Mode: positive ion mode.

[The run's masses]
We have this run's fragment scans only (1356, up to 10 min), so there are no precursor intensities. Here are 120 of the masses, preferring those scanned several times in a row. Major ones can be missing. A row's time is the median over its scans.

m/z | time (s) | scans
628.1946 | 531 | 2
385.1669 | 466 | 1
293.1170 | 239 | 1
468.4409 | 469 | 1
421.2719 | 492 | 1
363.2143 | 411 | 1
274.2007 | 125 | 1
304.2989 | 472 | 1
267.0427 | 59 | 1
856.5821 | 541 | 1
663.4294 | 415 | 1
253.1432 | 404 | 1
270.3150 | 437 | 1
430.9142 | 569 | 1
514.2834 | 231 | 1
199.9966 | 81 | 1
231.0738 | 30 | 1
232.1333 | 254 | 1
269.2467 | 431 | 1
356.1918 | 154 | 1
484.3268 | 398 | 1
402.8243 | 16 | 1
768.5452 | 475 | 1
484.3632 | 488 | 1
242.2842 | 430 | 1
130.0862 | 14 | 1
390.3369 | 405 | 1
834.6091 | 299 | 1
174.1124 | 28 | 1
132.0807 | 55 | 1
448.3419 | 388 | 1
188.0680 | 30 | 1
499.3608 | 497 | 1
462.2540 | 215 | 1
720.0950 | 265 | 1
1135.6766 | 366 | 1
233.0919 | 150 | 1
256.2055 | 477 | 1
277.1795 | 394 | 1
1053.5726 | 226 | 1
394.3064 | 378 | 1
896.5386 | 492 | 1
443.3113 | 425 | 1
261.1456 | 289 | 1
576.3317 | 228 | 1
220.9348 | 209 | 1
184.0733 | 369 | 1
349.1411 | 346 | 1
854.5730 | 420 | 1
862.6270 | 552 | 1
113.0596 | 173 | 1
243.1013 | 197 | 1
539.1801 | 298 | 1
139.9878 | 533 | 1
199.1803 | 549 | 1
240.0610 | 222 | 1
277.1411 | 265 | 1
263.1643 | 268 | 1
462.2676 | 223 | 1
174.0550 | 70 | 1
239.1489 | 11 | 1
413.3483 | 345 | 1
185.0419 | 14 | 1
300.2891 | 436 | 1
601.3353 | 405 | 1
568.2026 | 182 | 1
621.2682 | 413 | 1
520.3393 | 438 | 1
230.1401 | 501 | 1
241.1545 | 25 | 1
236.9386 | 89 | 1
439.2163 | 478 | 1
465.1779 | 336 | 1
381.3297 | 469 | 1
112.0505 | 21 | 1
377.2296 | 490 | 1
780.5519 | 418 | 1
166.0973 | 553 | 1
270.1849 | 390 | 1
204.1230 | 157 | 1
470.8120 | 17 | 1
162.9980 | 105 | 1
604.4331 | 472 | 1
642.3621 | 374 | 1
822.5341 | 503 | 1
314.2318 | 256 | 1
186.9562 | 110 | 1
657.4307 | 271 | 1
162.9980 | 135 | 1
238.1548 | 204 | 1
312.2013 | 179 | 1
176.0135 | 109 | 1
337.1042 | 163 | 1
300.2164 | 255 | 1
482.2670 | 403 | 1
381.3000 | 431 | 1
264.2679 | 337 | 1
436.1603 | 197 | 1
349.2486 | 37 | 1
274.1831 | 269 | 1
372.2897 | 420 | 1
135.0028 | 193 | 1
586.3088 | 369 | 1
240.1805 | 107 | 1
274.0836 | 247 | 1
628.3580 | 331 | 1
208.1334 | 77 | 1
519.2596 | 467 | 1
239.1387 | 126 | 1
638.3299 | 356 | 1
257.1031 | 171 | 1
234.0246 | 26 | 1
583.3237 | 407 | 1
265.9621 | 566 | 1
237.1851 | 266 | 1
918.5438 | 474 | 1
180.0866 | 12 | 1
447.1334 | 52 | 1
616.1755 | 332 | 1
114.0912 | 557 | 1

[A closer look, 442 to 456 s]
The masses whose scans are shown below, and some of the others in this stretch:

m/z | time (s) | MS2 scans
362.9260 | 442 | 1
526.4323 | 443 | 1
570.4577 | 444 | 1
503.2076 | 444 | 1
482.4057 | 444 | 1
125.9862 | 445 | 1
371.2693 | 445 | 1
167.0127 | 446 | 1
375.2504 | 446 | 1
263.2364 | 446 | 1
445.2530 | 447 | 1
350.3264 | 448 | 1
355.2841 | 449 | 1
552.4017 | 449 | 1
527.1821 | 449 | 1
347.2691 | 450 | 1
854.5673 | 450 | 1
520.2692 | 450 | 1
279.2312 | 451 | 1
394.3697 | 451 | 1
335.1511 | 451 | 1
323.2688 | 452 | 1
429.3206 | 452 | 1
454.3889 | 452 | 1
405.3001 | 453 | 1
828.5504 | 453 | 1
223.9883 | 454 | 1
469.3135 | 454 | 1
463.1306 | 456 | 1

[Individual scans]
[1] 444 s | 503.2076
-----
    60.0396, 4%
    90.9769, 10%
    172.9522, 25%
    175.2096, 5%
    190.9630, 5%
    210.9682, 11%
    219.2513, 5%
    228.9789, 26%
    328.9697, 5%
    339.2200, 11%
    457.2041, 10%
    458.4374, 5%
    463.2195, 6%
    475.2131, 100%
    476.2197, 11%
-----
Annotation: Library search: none. Formula candidates: C24H37Cl2N2O5+, score 0.14. Mass differences fit CO to 475.2131.

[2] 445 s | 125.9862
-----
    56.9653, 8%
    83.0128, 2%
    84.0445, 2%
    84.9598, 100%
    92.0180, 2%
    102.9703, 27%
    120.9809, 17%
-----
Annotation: Likely calcium adduct ion: CaC3H4NO2+. (p = 0.65)

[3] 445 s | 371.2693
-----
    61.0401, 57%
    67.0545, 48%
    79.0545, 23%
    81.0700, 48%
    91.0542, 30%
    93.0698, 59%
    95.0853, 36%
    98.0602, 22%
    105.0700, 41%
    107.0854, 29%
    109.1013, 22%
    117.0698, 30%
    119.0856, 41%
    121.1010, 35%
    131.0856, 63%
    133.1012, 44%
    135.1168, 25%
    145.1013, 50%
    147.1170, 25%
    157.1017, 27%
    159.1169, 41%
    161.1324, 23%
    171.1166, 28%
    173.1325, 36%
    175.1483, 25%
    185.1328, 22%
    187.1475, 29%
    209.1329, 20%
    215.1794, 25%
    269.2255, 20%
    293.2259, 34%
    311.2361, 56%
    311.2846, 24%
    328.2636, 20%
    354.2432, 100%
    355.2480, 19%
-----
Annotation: Best ion formula, uncertain: C23H35N2O2+. (p = 0.70).
Annotated peaks:
- 67.0545 C5H7+
- 79.0545 C6H7+
- 81.0700 C6H9+
- 91.0542 C7H7+
- 93.0698 C7H9+
- 95.0853 C7H11+
- 98.0602 C5H8NO+
- 105.0700 C8H9+
- 107.0854 C8H11+
- 109.1013 C8H13+
- 117.0698 C9H9+
- 119.0856 C9H11+
- 121.1010 C9H13+
- 131.0856 C10H11+
- 133.1012 C10H13+
- 135.1168 C10H15+
- 145.1013 C11H13+
- 147.1170 C11H15+
- 157.1017 C12H13+
- 159.1169 C12H15+
- 161.1324 C12H17+
- 171.1166 C13H15+
- 173.1325 C13H17+
- 175.1483 C13H19+
- 185.1328 C14H17+
- 187.1475 C14H19+
- 209.1329 C16H17+
- 215.1794 C16H23+
- 269.2255 C20H29+
- 293.2259 C22H29+ (CH6N2O2 lost)
- 311.2361 C22H31O+ (CH4N2O lost)
- 328.2636 C22H34NO+ (HNCO lost)
- 354.2432 C23H32NO2+ (NH3 lost)
Possible structures for C23H34N2O2 [M+H]+ (probability):
- CCC=CCC=CCC=CCC=CCC=CCC=CCCC(=O)NC(N)=O (in silico) (0.20)
- none of these (0.80)

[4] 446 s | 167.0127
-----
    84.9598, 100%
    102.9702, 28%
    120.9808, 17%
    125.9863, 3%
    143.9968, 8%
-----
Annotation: Likely inorganic or metal-containing ion. (p = 0.80)

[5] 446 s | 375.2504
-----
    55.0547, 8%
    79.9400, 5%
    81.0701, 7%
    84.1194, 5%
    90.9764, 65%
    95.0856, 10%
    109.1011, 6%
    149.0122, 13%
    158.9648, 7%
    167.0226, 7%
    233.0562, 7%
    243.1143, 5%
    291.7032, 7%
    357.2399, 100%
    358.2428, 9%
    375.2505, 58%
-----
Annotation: Best ion formula, uncertain: C21H36NaO4+. (p = 0.63).
Annotated peaks:
- 55.0547 C4H7+
- 81.0701 C6H9+
- 95.0856 C7H11+
- 109.1011 C8H13+
- 357.2399 C21H34NaO3+ (H2O lost)
- 375.2505 C21H36NaO4+ precursor
Possible structures for C21H36O4 [M+Na]+ (probability):
- CCCCCC(C)(O)C=CC1CCC(=O)C1CCCCCCC(=O)O (0.18)
- none of these (0.82)

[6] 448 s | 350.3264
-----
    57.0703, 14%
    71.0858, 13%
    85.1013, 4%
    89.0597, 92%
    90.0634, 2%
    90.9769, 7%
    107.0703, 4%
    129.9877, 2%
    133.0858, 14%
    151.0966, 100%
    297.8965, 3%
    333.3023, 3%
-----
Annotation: [M+NH4]+ of C19H40O4; a weak lead is 2-[2-(2-tridecoxyethoxy)ethoxy]ethanol, CCCCCCCCCCCCCOCCOCCOCCO or something close to it. (p = 0.52). Class: Organooxygen compounds.
Annotated peaks:
- 57.0703 C4H9+
- 71.0858 C5H11+
- 151.0966 C6H15O4+
Possible structures for C19H40O4 [M+NH4]+ (probability):
- 2-[2-(2-tridecoxyethoxy)ethoxy]ethanol, CCCCCCCCCCCCCOCCOCCOCCO (0.39)
- 2-[2-[2-(11-methyldodecoxy)ethoxy]ethoxy]ethanol, CC(C)CCCCCCCCCCOCCOCCOCCO (0.07)
- none of these (0.54)

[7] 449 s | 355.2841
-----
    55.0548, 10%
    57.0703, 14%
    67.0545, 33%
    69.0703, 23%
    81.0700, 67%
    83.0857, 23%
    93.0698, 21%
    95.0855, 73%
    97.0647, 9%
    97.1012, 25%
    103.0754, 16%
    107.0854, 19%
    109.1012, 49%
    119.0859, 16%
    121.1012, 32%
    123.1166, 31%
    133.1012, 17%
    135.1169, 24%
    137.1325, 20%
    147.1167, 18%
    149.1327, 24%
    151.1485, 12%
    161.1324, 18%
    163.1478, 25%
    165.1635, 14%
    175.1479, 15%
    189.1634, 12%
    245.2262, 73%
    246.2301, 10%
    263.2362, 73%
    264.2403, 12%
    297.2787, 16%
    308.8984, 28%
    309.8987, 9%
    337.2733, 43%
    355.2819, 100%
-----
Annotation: C21H38O4, [M+H]+: MG 18:2 or an isomer (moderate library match). (monoacylglycerol).
Annotated peaks:
- 81.0700 C6H9+
- 83.0857 C6H11+
- 93.0698 C7H9+
- 95.0855 C7H11+
- 97.0647 C6H9O+
- 97.1012 C7H13+
- 107.0854 C8H11+
- 109.1012 C8H13+
- 119.0859 C9H11+
- 121.1012 C9H13+
- 123.1166 C9H15+
- 133.1012 C10H13+
- 135.1169 C10H15+
- 137.1325 C10H17+
- 147.1167 C11H15+
- 149.1327 C11H17+
- 151.1485 C11H19+
- 161.1324 C12H17+
- 163.1478 C12H19+
- 165.1635 C12H21+
- 175.1479 C13H19+
- 189.1634 C14H21+
- 245.2262 C18H29+
- 263.2362 C18H31O+ (C3H8O3 lost)
- 337.2733 C21H37O3+ (H2O lost)
- 355.2819 C21H39O4+ precursor

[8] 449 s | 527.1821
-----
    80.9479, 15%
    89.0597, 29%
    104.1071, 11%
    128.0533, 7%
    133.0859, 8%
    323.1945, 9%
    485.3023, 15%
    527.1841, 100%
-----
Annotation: Best ion formula, uncertain: C30H32KO6+. Another ion of the same compound would help confirm this.

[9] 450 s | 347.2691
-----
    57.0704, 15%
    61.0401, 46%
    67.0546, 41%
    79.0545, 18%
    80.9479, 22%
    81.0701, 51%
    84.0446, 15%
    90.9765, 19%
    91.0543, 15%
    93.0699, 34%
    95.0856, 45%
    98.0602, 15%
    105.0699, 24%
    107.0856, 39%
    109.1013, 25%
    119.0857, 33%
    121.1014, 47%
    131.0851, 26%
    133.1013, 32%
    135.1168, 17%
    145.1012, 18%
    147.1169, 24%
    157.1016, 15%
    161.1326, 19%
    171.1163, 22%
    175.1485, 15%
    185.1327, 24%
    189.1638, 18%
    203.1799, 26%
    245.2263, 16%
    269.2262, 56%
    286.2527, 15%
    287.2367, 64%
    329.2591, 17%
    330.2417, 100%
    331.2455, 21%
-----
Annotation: C21H35N2O2+; most likely C21H34N2O2 as [M+H]+. No structure assigned. (p = 0.87).
Annotated peaks:
- 57.0704 C4H9+
- 67.0546 C5H7+
- 79.0545 C6H7+
- 81.0701 C6H9+
- 84.0446 C4H6NO+
- 91.0543 C7H7+
- 93.0699 C7H9+
- 95.0856 C7H11+
- 98.0602 C5H8NO+
- 105.0699 C8H9+
- 107.0856 C8H11+
- 109.1013 C8H13+
- 119.0857 C9H11+
- 121.1014 C9H13+
- 131.0851 C10H11+
- 133.1013 C10H13+
- 135.1168 C10H15+
- 145.1012 C11H13+
- 147.1169 C11H15+
- 157.1016 C12H13+
- 161.1326 C12H17+
- 171.1163 C13H15+
- 175.1485 C13H19+
- 185.1327 C14H17+
- 189.1638 C14H21+
- 203.1799 C15H23+
- 245.2263 C18H29+
- 269.2262 C20H29+ (CH6N2O2 lost)
- 286.2527 C20H32N+ (CH3NO2 lost)
- 287.2367 C20H31O+ (CH4N2O lost)
- 329.2591 C21H33N2O+ (H2O lost)
- 330.2417 C21H32NO2+ (NH3 lost)
Possible structures for C21H34N2O2 [M+H]+ (probability):
- CCCCCC=CCC=CCC=CCC=CCCCC(=O)NC(N)=O (in silico) (0.19)
- none of these (0.81)

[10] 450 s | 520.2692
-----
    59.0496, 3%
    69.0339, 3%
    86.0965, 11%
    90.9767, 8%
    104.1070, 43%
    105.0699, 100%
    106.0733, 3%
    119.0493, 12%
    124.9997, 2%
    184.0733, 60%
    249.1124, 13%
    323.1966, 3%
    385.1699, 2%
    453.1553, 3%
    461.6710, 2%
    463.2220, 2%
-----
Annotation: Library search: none. No confident formula. Small ions: 105.0699 C8H9+, 104.1070 C5H14NO+, 86.0965 C5H12N+.

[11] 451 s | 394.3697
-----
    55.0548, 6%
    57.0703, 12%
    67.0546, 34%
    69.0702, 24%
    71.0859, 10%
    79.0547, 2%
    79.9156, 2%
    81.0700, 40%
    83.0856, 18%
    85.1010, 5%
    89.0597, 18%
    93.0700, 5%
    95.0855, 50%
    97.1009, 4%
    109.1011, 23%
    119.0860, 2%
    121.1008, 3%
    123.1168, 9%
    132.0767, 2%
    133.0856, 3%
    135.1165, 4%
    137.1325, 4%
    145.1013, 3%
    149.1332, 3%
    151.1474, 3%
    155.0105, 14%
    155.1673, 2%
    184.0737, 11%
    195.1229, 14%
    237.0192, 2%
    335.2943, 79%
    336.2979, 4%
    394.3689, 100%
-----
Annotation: C25H48NO2+; most likely C25H48NO2 as [M]+. No structure assigned. A better scan would help confirm this. (p = 0.81).
Annotated peaks:
- 55.0548 C4H7+
- 57.0703 C4H9+
- 67.0546 C5H7+
- 69.0702 C5H9+
- 71.0859 C5H11+
- 81.0700 C6H9+
- 83.0856 C6H11+
- 85.1010 C6H13+
- 93.0700 C7H9+
- 95.0855 C7H11+
- 97.1009 C7H13+
- 109.1011 C8H13+
- 123.1168 C9H15+
- 135.1165 C10H15+
- 137.1325 C10H17+
- 335.2943 C22H39O2+ (C3H9N lost)
- 394.3689 C25H48NO2+ precursor

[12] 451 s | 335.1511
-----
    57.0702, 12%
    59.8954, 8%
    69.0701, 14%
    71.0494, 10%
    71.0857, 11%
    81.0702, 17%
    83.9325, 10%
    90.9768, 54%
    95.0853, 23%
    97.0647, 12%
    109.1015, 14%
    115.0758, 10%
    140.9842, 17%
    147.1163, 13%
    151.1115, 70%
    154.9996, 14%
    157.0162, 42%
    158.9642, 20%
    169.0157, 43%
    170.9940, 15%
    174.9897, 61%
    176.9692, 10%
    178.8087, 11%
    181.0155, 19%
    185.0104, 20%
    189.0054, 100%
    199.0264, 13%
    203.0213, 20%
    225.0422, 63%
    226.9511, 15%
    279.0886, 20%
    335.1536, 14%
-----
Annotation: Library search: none. No confident formula. Mass differences fit C4H8 to 279.0886. Small ions: 147.1163 C11H15+, 115.0758 C6H11O2+, 109.1015 C8H13+, 95.0853 C7H11+, 81.0702 C6H9+, 71.0857 C5H11+, 71.0494 C4H7O+, 69.0701 C5H9+, 57.0702 C4H9+.

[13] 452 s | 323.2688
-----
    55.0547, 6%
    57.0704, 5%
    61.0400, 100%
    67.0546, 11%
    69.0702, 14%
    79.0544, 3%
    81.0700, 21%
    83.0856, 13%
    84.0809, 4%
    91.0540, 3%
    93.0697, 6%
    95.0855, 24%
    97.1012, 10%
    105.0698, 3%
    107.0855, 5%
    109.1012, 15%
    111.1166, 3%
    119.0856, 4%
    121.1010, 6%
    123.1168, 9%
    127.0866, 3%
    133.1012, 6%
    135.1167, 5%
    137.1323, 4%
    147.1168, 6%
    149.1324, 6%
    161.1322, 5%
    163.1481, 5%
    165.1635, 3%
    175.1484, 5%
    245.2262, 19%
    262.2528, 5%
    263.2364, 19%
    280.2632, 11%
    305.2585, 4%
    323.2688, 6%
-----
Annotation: Precursor ion composition C19H35N2O2+; no structure assigned.
Annotated peaks:
- 55.0547 C4H7+
- 57.0704 C4H9+
- 67.0546 C5H7+
- 69.0702 C5H9+
- 81.0700 C6H9+
- 83.0856 C6H11+
- 84.0809 C5H10N+
- 93.0697 C7H9+
- 95.0855 C7H11+
- 97.1012 C7H13+
- 107.0855 C8H11+
- 109.1012 C8H13+
- 119.0856 C9H11+
- 121.1010 C9H13+
- 123.1168 C9H15+
- 133.1012 C10H13+
- 135.1167 C10H15+
- 137.1323 C10H17+
- 147.1168 C11H15+
- 149.1324 C11H17+
- 161.1322 C12H17+
- 163.1481 C12H19+
- 175.1484 C13H19+
- 245.2262 C18H29+ (CH6N2O2 lost)
- 262.2528 C18H32N+ (CH3NO2 lost)
- 263.2364 C18H31O+ (CH4N2O lost)
- 280.2632 C18H34NO+ (HNCO lost)
- 305.2585 C19H33N2O+ (H2O lost)
- 323.2688 C19H35N2O2+ precursor

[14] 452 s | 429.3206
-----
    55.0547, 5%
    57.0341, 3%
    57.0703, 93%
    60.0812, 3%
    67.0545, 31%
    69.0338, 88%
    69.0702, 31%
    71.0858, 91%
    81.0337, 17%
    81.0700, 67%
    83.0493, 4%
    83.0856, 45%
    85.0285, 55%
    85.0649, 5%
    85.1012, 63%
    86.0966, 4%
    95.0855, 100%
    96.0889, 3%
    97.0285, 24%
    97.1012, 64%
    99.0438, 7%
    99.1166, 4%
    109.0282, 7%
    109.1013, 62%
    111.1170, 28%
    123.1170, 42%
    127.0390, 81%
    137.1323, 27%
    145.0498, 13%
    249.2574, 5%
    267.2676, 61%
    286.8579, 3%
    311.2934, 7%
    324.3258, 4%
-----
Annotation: Ion formula C24H45O6+; adduct and structure open. (p = 0.99).
Annotated peaks:
- 55.0547 C4H7+
- 57.0703 C4H9+
- 67.0545 C5H7+
- 69.0338 C4H5O+
- 69.0702 C5H9+
- 71.0858 C5H11+
- 81.0337 C5H5O+
- 81.0700 C6H9+
- 83.0856 C6H11+
- 85.0285 C4H5O2+
- 85.0649 C5H9O+
- 85.1012 C6H13+
- 95.0855 C7H11+
- 97.0285 C5H5O2+
- 97.1012 C7H13+
- 99.0438 C5H7O2+
- 99.1166 C7H15+
- 109.0282 C6H5O2+
- 109.1013 C8H13+
- 111.1170 C8H15+
- 123.1170 C9H15+
- 127.0390 C6H7O3+
- 137.1323 C10H17+
- 145.0498 C6H9O4+
- 249.2574 C18H33+
- 267.2676 C18H35O+
- 311.2934 C20H39O2+

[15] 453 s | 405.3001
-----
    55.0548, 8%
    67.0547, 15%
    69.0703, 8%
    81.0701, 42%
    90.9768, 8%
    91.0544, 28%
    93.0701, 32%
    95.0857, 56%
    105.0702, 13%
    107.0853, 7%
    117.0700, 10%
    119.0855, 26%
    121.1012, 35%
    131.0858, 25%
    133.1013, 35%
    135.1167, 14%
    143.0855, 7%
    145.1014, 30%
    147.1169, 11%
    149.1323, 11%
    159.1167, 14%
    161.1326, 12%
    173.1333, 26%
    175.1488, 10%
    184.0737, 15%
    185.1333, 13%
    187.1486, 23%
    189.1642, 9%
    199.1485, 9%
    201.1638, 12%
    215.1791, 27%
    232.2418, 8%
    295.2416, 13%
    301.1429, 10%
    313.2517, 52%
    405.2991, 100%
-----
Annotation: C25H41O4+; most likely C25H40O4 as [M+H]+. No structure assigned. (p = 0.90).
Annotated peaks:
- 55.0548 C4H7+
- 67.0547 C5H7+
- 69.0703 C5H9+
- 81.0701 C6H9+
- 91.0544 C7H7+
- 93.0701 C7H9+
- 95.0857 C7H11+
- 105.0702 C8H9+
- 107.0853 C8H11+
- 117.0700 C9H9+
- 119.0855 C9H11+
- 121.1012 C9H13+
- 131.0858 C10H11+
- 133.1013 C10H13+
- 135.1167 C10H15+
- 143.0855 C11H11+
- 145.1014 C11H13+
- 147.1169 C11H15+
- 149.1323 C11H17+
- 159.1167 C12H15+
- 161.1326 C12H17+
- 173.1333 C13H17+
- 175.1488 C13H19+
- 185.1333 C14H17+
- 187.1486 C14H19+
- 189.1642 C14H21+
- 199.1485 C15H19+
- 201.1638 C15H21+
- 215.1791 C16H23+
- 295.2416 C22H31+
- 313.2517 C22H33O+ (C3H8O3 lost)
- 405.2991 C25H41O4+ precursor

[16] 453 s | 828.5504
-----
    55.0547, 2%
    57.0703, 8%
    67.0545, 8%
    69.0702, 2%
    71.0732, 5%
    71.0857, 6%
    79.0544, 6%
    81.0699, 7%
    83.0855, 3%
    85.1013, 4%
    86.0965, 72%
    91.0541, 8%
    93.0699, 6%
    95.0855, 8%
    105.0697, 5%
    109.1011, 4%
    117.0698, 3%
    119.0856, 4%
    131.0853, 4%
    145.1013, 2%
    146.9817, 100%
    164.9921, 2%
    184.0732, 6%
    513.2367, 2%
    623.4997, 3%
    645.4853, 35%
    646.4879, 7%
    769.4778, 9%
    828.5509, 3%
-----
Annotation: C46H80NNaO8P+; most likely C46H80NO8P as [M+Na]+. No structure assigned. (p = 0.83). Class: Glycerophospholipids.
Annotated peaks:
- 57.0703 C4H9+
- 67.0545 C5H7+
- 71.0857 C5H11+
- 79.0544 C6H7+
- 81.0699 C6H9+
- 85.1013 C6H13+
- 86.0965 C5H12N+
- 91.0541 C7H7+
- 93.0699 C7H9+
- 95.0855 C7H11+
- 105.0697 C8H9+
- 146.9817 C2H5NaO4P+
- 769.4778 C43H71NaO8P+ (C3H9N lost)
- 828.5509 C46H80NNaO8P+ precursor

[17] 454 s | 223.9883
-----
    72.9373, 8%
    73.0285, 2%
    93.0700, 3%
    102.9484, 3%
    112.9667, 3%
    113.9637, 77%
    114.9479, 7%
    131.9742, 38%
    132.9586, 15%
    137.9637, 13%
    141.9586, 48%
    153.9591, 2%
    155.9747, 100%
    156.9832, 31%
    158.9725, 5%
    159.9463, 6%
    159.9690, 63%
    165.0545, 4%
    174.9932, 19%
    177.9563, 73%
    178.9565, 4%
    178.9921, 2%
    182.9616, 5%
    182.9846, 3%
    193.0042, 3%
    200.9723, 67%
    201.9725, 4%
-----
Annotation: Likely inorganic or metal-containing ion. (p = 0.80)

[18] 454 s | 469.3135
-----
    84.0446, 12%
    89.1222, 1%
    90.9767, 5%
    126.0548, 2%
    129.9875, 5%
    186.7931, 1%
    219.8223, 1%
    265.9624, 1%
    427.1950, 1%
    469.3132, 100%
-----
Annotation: Ion formula C24H46NaO7+; adduct and structure open. Another ion of the same compound would help confirm this.

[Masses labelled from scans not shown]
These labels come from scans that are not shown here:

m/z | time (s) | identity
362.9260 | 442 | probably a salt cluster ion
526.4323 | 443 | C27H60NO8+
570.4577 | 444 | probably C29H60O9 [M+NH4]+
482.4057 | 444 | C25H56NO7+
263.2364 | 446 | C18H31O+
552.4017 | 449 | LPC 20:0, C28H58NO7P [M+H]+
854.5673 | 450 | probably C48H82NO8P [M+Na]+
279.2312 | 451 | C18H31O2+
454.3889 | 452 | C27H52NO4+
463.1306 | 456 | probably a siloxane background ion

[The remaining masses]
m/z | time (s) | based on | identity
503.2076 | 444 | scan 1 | unknown
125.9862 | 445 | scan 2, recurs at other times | probably a calcium adduct ion (perhaps background, or a peak's tail)
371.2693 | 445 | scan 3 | tentatively C23H35N2O2+
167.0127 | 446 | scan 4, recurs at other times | probably an inorganic or metal-containing ion (perhaps background, or a peak's tail)
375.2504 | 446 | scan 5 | tentatively C21H36NaO4+
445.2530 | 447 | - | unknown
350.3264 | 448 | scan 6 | tentatively 2-[2-(2-tridecoxyethoxy)ethoxy]ethanol or an isomer, C19H40O4 [M+NH4]+, usually a lab contaminant
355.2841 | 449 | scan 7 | tentatively MG 18:2 or an isomer, C21H38O4 [M+H]+
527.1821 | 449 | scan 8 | tentatively C30H32KO6+
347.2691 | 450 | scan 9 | probably C21H34N2O2 [M+H]+
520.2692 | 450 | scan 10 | unknown
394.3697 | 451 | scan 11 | probably C25H48NO2 [M]+
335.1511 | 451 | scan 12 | unknown
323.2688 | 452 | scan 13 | C19H35N2O2+
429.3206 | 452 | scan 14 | C24H45O6+
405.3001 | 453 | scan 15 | probably C25H40O4 [M+H]+
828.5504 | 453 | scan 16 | probably C46H80NO8P [M+Na]+
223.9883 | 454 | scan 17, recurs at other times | probably an inorganic or metal-containing ion (perhaps background, or a peak's tail)
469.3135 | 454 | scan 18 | probably C24H46NaO7+